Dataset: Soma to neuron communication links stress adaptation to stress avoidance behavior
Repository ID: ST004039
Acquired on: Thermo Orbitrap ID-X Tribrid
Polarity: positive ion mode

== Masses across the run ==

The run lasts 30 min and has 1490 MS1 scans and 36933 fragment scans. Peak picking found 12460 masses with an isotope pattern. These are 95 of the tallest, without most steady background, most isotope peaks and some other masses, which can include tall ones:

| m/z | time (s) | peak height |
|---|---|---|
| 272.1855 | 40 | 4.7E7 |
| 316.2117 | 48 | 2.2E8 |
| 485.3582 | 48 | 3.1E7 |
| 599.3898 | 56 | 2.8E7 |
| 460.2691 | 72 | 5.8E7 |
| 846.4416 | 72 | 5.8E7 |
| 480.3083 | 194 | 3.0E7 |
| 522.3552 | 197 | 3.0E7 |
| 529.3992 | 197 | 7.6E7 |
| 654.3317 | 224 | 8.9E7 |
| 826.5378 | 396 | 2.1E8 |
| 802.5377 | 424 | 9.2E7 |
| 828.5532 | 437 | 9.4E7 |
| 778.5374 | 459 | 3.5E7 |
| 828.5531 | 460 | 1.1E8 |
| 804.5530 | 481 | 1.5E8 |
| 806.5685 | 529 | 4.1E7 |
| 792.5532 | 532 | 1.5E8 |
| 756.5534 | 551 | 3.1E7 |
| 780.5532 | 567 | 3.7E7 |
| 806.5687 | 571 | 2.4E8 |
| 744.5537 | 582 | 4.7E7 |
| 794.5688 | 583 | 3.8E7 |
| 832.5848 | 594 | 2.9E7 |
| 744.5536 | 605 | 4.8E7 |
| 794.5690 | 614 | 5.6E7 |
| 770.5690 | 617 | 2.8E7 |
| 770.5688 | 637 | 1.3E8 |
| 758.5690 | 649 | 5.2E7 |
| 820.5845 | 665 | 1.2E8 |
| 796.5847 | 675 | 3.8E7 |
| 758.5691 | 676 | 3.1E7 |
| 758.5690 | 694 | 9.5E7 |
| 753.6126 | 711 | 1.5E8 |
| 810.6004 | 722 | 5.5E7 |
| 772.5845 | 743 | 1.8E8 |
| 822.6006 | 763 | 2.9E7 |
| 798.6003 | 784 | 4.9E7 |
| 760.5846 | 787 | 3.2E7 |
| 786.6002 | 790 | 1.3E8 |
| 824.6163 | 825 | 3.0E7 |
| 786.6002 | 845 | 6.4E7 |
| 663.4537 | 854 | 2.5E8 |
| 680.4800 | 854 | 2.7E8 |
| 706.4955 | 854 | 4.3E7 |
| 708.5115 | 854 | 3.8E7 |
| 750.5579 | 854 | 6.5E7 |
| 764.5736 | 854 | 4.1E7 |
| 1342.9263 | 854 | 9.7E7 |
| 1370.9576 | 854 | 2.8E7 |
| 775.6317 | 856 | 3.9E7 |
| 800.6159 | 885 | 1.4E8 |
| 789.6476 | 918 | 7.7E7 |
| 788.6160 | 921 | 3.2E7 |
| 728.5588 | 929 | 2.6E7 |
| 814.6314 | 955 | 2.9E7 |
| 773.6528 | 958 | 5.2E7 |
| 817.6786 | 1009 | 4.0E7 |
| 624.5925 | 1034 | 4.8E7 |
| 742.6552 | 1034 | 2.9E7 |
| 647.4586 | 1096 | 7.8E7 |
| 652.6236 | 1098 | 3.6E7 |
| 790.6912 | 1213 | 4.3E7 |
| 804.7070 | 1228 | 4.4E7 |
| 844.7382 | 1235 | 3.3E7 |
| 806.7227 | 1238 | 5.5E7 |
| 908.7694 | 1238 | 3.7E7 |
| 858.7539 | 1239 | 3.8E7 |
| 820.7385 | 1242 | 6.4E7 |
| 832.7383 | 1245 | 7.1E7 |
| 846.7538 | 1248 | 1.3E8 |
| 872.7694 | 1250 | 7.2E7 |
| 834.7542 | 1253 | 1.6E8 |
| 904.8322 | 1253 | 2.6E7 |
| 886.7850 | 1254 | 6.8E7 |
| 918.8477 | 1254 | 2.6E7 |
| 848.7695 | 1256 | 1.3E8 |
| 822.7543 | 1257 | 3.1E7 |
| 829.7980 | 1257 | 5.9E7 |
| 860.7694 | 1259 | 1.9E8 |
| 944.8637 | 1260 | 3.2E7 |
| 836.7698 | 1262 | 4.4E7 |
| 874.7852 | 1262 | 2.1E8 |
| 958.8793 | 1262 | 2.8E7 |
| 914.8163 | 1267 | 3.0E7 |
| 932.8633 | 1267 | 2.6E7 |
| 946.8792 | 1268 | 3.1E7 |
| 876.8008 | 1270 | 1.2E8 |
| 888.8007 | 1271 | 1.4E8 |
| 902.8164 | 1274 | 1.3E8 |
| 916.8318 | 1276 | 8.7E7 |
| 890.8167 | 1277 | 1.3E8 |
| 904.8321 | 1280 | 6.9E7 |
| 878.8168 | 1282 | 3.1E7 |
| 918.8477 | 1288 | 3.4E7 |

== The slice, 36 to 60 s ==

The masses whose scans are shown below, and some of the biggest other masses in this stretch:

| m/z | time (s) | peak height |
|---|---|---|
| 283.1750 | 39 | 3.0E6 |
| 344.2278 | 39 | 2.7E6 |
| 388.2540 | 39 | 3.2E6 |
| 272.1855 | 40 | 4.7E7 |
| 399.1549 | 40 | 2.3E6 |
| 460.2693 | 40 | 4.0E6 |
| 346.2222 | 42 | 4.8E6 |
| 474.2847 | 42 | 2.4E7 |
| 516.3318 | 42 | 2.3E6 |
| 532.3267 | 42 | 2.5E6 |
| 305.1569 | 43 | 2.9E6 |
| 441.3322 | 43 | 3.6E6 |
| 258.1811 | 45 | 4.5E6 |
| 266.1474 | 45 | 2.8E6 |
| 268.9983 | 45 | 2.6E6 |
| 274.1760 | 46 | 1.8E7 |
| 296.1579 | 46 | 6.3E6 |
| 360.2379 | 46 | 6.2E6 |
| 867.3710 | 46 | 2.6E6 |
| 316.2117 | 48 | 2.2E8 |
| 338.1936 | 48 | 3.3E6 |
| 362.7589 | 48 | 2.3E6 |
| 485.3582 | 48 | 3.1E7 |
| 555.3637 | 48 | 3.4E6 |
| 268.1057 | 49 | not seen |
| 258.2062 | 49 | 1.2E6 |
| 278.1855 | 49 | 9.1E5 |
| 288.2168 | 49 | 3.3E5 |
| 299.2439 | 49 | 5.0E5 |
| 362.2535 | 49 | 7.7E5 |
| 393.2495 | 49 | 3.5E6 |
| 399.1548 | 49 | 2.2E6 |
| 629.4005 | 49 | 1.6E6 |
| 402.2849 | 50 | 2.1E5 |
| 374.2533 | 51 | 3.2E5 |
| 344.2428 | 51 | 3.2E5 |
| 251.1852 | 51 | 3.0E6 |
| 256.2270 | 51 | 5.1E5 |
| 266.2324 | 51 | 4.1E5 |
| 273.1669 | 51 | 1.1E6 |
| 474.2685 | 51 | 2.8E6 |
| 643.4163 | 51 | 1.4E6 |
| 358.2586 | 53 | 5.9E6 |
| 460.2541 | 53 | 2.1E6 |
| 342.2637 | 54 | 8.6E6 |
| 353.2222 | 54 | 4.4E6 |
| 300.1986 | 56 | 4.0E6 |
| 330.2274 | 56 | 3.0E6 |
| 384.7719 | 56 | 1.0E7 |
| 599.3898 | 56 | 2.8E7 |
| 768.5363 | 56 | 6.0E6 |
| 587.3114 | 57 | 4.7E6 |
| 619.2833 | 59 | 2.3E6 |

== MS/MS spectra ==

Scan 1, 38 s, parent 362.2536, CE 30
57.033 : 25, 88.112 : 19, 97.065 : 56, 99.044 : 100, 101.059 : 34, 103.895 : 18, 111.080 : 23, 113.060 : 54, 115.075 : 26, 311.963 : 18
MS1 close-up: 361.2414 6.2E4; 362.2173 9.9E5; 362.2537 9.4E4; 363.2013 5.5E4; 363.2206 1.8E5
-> Composition C18H36NO6+; not identified further. Estimated probability 0.92.
Peak assignments: 57.033 C3H5O+; 88.112 C5H14N+; 97.065 C6H9O+; 99.044 C5H7O2+; 101.059 C5H9O2+; 111.080 C7H11O+; 113.060 C6H9O2+; 115.075 C6H11O2+

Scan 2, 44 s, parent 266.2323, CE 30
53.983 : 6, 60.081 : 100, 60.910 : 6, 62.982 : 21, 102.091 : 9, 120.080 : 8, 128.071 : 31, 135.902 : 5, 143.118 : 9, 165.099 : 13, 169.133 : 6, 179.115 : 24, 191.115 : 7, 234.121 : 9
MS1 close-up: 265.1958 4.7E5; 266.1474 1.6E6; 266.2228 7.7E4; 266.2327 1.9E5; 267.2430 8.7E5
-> Fragments with one fitting formula: 60.081 C3H10N+. Formula: undetermined. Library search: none. The spectrum may be mixed.

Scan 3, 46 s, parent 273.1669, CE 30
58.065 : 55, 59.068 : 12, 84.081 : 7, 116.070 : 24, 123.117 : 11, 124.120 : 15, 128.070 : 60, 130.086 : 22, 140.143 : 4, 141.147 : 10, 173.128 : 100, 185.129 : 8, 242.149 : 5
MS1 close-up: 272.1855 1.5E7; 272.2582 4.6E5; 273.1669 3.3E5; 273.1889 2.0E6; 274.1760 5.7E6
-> Fragments with one fitting formula: 123.117 C9H15+, 84.081 C5H10N+, 58.065 C3H8N+. Formula: undetermined. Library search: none. The spectrum may be mixed.

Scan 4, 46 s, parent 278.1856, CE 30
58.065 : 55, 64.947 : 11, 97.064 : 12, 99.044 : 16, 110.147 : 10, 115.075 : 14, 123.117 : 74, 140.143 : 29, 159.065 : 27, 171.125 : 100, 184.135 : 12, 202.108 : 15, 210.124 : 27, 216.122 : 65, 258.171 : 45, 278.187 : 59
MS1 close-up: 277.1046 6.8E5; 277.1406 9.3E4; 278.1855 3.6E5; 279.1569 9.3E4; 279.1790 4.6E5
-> Mass differences fit C5H8 to 210.124. Fragments with one fitting formula: 140.143 C9H18N+, 123.117 C9H15+, 115.075 C6H11O2+, 99.044 C5H7O2+, 97.064 C6H9O+, 58.065 C3H8N+. Formula: undetermined. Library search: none.

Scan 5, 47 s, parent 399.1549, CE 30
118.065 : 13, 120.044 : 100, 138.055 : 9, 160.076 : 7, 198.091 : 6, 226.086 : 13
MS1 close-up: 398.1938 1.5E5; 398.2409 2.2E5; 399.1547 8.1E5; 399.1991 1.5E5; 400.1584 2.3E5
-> Tentatively Nc1ccccc1C(=O)OCC1OC(n2ccc3ccccc32)C(O)C(O)C1O (C21H22N2O6, [M+H]+). Estimated probability 0.66.
Ranked candidates for C21H22N2O6 [M+H]+: 66% Nc1ccccc1C(=O)OCC1OC(n2ccc3ccccc32)C(O)C(O)C1O; 34% not listed
Peak assignments: 118.065 C8H8N+; 120.044 C7H6NO+; 138.055 C7H8NO2+; 160.076 C10H10NO+; 198.091 C13H12NO+; 226.086 C14H12NO2+

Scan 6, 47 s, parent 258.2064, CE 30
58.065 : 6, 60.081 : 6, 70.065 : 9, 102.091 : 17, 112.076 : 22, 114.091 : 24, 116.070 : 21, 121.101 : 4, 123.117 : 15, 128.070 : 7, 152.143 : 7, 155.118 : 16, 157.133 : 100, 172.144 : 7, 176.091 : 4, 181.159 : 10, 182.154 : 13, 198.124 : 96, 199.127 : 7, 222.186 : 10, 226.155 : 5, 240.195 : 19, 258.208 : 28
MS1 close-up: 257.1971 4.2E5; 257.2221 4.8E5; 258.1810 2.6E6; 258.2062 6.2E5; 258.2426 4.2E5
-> Composition C14H28NO3+; not identified further. The spectrum may be mixed.

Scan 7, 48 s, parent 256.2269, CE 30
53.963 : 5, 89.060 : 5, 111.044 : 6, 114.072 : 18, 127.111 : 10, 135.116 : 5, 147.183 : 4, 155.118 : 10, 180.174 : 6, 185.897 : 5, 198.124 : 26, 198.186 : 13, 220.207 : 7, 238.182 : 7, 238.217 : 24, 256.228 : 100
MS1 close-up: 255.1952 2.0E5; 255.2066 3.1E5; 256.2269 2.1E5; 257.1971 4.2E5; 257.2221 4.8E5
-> Composition C15H30NO2+; not identified further. The spectrum may be mixed.

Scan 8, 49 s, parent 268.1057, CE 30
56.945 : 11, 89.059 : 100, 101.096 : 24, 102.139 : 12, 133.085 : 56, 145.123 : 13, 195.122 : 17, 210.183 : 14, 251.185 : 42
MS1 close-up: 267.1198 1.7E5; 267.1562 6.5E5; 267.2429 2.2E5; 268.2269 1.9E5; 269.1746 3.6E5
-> Fragments with one fitting formula: 133.085 C6H13O3+, 101.096 C6H13O+, 89.059 C4H9O2+. Commonly read as 133.085 (polyethylene glycol unit), 89.059 (polyethylene glycol unit), though other structures fit. Formula: undetermined. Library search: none.

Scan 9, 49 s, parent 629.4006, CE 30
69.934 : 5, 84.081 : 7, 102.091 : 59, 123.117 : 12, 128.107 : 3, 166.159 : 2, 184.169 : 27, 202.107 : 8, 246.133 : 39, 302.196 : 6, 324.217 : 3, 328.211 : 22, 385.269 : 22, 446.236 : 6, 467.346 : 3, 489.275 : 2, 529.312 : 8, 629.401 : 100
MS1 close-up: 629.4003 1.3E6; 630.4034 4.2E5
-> Tentative composition C32H57N2O10+. Estimated probability 0.60.
Ranked candidates for C32H56N2O10 [M+H]+: 14% CC1(C)CC(OC(=O)CCC(=O)OCCOC(=O)CCC(=O)OC2CC(C)(C)N(CCO)C(C)(C)C2)CC(C)(C)N1CCO (in silico); 86% not listed
Peak assignments: 84.081 C5H10N+; 102.091 C5H12NO+; 123.117 C9H15+; 128.107 C7H14NO+; 166.159 C11H20N+; 184.169 C11H22NO+; 202.107 C9H16NO4+; 246.133 C11H20NO5+; 302.196 C15H28NO5+; 324.217 C18H30NO4+; 328.211 C17H30NO5+; 385.269 C20H37N2O5+; 529.312 C26H45N2O9+; 629.401 C32H57N2O10+ precursor

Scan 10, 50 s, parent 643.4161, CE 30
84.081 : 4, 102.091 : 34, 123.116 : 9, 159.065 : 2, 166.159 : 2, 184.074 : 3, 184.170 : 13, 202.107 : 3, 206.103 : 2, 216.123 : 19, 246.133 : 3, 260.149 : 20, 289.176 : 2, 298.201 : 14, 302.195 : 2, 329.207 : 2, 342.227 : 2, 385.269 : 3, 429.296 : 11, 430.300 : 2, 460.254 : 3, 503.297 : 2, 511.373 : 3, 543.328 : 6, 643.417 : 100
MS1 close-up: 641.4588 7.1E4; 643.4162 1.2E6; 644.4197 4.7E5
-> Formula candidates: C33H59N2O10+, score 0.60. Under C33H59N2O10+: fragment formulas: 543.328 C27H47N2O9+, 511.373 C28H51N2O6+, 503.297 C24H43N2O9+, 460.254 C22H38NO9+, 429.296 C22H41N2O6+, 385.269 C20H37N2O5+, 342.227 C18H32NO5+, 329.207 C16H29N2O5+, 302.195 C15H28NO5+, 298.201 C16H28NO4+, 260.149 C12H22NO5+, 246.133 C11H20NO5+, 216.123 C10H18NO4+, 206.103 C8H16NO5+, 202.107 C9H16NO4+, 184.170 C11H22NO+, 166.159 C11H20N+, 159.065 C7H11O4+, 123.116 C9H15+, 102.091 C5H12NO+, 84.081 C5H10N+. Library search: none.

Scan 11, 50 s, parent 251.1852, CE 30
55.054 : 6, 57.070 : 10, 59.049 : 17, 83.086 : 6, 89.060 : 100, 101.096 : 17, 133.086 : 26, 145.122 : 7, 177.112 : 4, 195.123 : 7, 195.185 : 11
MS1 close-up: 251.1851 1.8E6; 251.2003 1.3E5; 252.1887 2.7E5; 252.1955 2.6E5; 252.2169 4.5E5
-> [M+H]+, C12H26O5, CCCCOCCOCCOCCOCCO, Tetraethyleneglycol monobutyl ether [level 2].
Peak assignments: 55.054 C4H7+; 57.070 C4H9+ (piece *CCCC); 59.049 C3H7O+; 83.086 C6H11+; 89.060 C4H9O2+ (piece *CCOCCO); 101.096 C6H13O+ (piece *CCOCCCC); 133.086 C6H13O3+ (piece *CCOCCOCCO); 145.122 C8H17O2+ (piece *CCOCCOCCCC); 177.112 C8H17O4+ (piece *CCOCCOCCOCCO); 195.123 C8H19O5+ (piece *OCCOCCOCCOCCO)

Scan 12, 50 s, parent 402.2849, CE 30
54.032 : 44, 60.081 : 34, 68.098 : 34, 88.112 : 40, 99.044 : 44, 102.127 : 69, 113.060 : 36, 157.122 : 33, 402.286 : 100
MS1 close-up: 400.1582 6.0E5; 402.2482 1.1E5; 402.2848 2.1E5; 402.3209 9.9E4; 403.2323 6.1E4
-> Tentative composition C21H40NO6+. Estimated probability 0.58.
Peak assignments: 60.081 C3H10N+; 88.112 C5H14N+; 99.044 C5H7O2+; 102.127 C6H16N+; 113.060 C6H9O2+; 157.122 C9H17O2+; 402.286 C21H40NO6+ precursor

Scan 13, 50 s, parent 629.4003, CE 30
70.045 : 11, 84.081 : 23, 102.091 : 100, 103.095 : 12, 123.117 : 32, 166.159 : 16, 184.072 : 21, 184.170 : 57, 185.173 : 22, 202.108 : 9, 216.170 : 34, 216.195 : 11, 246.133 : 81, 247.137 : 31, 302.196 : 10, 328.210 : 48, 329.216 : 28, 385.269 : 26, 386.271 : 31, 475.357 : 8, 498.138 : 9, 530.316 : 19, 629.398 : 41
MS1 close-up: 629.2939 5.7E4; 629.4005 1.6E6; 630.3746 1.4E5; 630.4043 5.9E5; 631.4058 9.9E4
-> Fragments with one fitting formula: 166.159 C11H20N+, 123.117 C9H15+, 102.091 C5H12NO+, 84.081 C5H10N+. Commonly read as 84.081 (lysine or pipecolate immonium), though other structures fit. Formula: undetermined. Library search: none.

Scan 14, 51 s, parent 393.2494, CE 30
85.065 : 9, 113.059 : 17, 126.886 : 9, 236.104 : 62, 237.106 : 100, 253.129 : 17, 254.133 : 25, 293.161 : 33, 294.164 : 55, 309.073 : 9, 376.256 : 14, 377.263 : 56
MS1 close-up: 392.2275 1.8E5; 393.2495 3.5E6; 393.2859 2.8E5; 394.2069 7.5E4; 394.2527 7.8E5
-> Composition C20H33N4O4+; not identified further. A better scan would help confirm this. Much of the strong signal is not assigned to this ion.

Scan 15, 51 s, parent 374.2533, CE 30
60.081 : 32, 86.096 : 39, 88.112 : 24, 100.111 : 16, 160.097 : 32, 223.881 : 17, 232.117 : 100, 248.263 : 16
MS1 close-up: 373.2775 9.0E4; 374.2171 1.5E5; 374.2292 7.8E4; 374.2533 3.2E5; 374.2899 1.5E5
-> Tentative composition C19H36NO6+. A better scan would help confirm this. Estimated probability 0.71. The spectrum may be mixed.
Ranked candidates for C19H35NO6 [M+H]+: 11% Dodecanedioylcarnitine, C[N+](C)(C)C(CCC(=O)[O-])OC(=O)CCCCCCCCCCC(=O)O; 89% not listed
Peak assignments: 60.081 C3H10N+; 86.096 C5H12N+; 88.112 C5H14N+; 100.111 C6H14N+; 160.097 C7H14NO3+; 232.117 C10H18NO5+

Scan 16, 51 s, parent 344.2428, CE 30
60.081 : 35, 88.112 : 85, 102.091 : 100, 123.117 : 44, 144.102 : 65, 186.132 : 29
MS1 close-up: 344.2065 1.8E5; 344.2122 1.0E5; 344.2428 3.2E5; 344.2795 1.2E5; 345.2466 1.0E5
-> Tentative composition C18H34NO5+. A better scan would help confirm this. Estimated probability 0.75. The spectrum may be mixed.
Peak assignments: 60.081 C3H10N+; 88.112 C5H14N+; 102.091 C5H12NO+; 123.117 C9H15+; 144.102 C7H14NO2+

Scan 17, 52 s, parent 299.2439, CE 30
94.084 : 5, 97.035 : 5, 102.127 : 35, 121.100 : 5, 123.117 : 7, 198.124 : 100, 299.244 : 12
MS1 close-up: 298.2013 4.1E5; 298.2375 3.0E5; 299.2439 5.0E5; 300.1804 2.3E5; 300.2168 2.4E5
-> Formula candidates: C15H31N4O2+, score 0.78. Top candidate: [M+H]+ of C15H30N4O2. Under C15H31N4O2+: fragments: 198.124 C9H16N3O2+, 123.117 C9H15+, 121.100 C9H13+, 102.127 C6H16N+. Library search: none. The spectrum may be mixed.

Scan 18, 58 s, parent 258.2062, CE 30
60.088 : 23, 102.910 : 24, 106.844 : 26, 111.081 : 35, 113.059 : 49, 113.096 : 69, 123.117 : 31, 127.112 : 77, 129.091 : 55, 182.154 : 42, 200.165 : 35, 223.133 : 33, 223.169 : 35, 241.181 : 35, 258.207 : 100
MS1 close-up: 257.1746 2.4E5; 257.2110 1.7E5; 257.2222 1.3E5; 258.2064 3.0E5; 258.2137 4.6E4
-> Composition C14H28NO3+; not identified further. Estimated probability 0.92.
Peak assignments: 111.081 C7H11O+; 113.059 C6H9O2+; 113.096 C7H13O+; 123.117 C9H15+; 127.112 C8H15O+; 129.091 C7H13O2+; 182.154 C11H20NO+ loss of C3H8O2; 200.165 C11H22NO2+ loss of C3H6O; 223.169 C14H23O2+ loss of H2O + NH3; 258.207 C14H28NO3+ precursor

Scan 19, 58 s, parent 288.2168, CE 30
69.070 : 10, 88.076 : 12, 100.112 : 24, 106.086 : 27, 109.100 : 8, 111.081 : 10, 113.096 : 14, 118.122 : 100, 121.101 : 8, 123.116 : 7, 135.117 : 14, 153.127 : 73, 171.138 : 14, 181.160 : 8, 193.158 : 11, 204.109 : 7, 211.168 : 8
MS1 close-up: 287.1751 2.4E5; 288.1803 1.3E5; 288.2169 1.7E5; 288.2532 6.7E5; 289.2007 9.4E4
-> Composition C15H30NO4+; not identified further. Estimated probability 0.99.
Peak assignments: 69.070 C5H9+; 109.100 C8H13+; 111.081 C7H11O+; 113.096 C7H13O+; 121.101 C9H13+; 123.116 C9H15+; 135.117 C10H15+; 153.127 C10H17O+; 171.138 C10H19O2+; 193.158 C13H21O+; 211.168 C13H23O2+ loss of C2H7NO2

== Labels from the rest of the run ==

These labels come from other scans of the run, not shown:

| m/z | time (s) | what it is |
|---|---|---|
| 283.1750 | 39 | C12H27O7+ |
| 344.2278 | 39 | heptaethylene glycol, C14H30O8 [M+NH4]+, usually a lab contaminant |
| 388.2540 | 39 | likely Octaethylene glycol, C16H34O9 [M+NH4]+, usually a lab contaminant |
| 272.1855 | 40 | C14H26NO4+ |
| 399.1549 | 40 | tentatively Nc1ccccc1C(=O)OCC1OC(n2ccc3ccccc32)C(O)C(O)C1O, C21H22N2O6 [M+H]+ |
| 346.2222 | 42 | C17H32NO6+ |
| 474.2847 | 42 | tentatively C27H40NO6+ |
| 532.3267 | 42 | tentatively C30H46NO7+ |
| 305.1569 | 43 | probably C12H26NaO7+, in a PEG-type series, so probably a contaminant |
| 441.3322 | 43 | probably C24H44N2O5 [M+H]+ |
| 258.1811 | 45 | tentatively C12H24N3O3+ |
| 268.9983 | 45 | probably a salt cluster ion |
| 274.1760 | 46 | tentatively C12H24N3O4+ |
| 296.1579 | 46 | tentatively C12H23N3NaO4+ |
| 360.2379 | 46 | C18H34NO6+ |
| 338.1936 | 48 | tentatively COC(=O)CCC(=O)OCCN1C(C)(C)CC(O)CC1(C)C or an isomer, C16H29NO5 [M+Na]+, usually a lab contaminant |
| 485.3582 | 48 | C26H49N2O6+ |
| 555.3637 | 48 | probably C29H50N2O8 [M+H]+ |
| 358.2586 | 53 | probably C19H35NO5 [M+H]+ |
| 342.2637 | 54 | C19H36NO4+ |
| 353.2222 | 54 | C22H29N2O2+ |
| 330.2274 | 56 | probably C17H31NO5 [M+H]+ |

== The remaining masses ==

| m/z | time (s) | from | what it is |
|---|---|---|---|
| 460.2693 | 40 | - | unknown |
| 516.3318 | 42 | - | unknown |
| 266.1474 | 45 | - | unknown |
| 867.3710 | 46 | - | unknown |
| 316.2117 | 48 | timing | probably [M+H]+ of the molecule that gives 338.1936 (tentatively COC(=O)CCC(=O)OCCN1C(C)(C)CC(O)CC1(C)C or an isomer), usually a lab contaminant |
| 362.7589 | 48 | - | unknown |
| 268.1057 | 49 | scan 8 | unknown |
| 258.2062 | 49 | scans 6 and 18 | probably C14H28NO3+ (the spectrum may be mixed) |
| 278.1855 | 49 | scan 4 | unknown |
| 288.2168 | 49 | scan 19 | C15H30NO4+ |
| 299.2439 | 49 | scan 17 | unknown |
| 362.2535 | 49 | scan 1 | C18H36NO6+ |
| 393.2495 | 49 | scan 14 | probably C20H33N4O4+ (the spectrum may be mixed) |
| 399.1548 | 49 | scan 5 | tentatively Nc1ccccc1C(=O)OCC1OC(n2ccc3ccccc32)C(O)C(O)C1O, C21H22N2O6 [M+H]+ |
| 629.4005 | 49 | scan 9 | tentatively C32H57N2O10+ |
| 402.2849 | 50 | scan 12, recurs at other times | tentatively C21H40NO6+ (perhaps background, or a peak's tail) |
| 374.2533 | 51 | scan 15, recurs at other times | tentatively C19H36NO6+ (the spectrum may be mixed) (perhaps background, or a peak's tail) |
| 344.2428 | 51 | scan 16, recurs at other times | tentatively C18H34NO5+ (the spectrum may be mixed) (perhaps background, or a peak's tail) |
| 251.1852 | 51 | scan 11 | putatively Tetraethyleneglycol monobutyl ether, C12H26O5 [M+H]+, usually a lab contaminant |
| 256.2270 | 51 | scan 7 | probably C15H30NO2+ (the spectrum may be mixed) |
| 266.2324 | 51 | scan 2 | unknown |
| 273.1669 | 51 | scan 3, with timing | probably [M+Na]+ of the molecule that gives 251.1852 (putatively Tetraethyleneglycol monobutyl ether), usually a lab contaminant |
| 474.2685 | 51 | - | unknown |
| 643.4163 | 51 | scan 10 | unknown |
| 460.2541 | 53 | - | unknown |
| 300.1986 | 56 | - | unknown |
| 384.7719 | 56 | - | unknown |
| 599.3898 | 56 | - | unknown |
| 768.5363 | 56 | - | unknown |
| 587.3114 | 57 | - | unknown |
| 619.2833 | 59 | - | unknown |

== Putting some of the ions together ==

- At 48 s, 2 masses probably come from one molecule, tentatively COC(=O)CCC(=O)OCCN1C(C)(C)CC(O)CC1(C)C or an isomer (C16H29NO5), usually a lab contaminant: 338.1936 [M+Na]+ and 316.2117 [M+H]+.
- At 51 s, 2 masses probably come from one molecule, putatively Tetraethyleneglycol monobutyl ether (C12H26O5), usually a lab contaminant: 251.1852 [M+H]+ and 273.1669 [M+Na]+.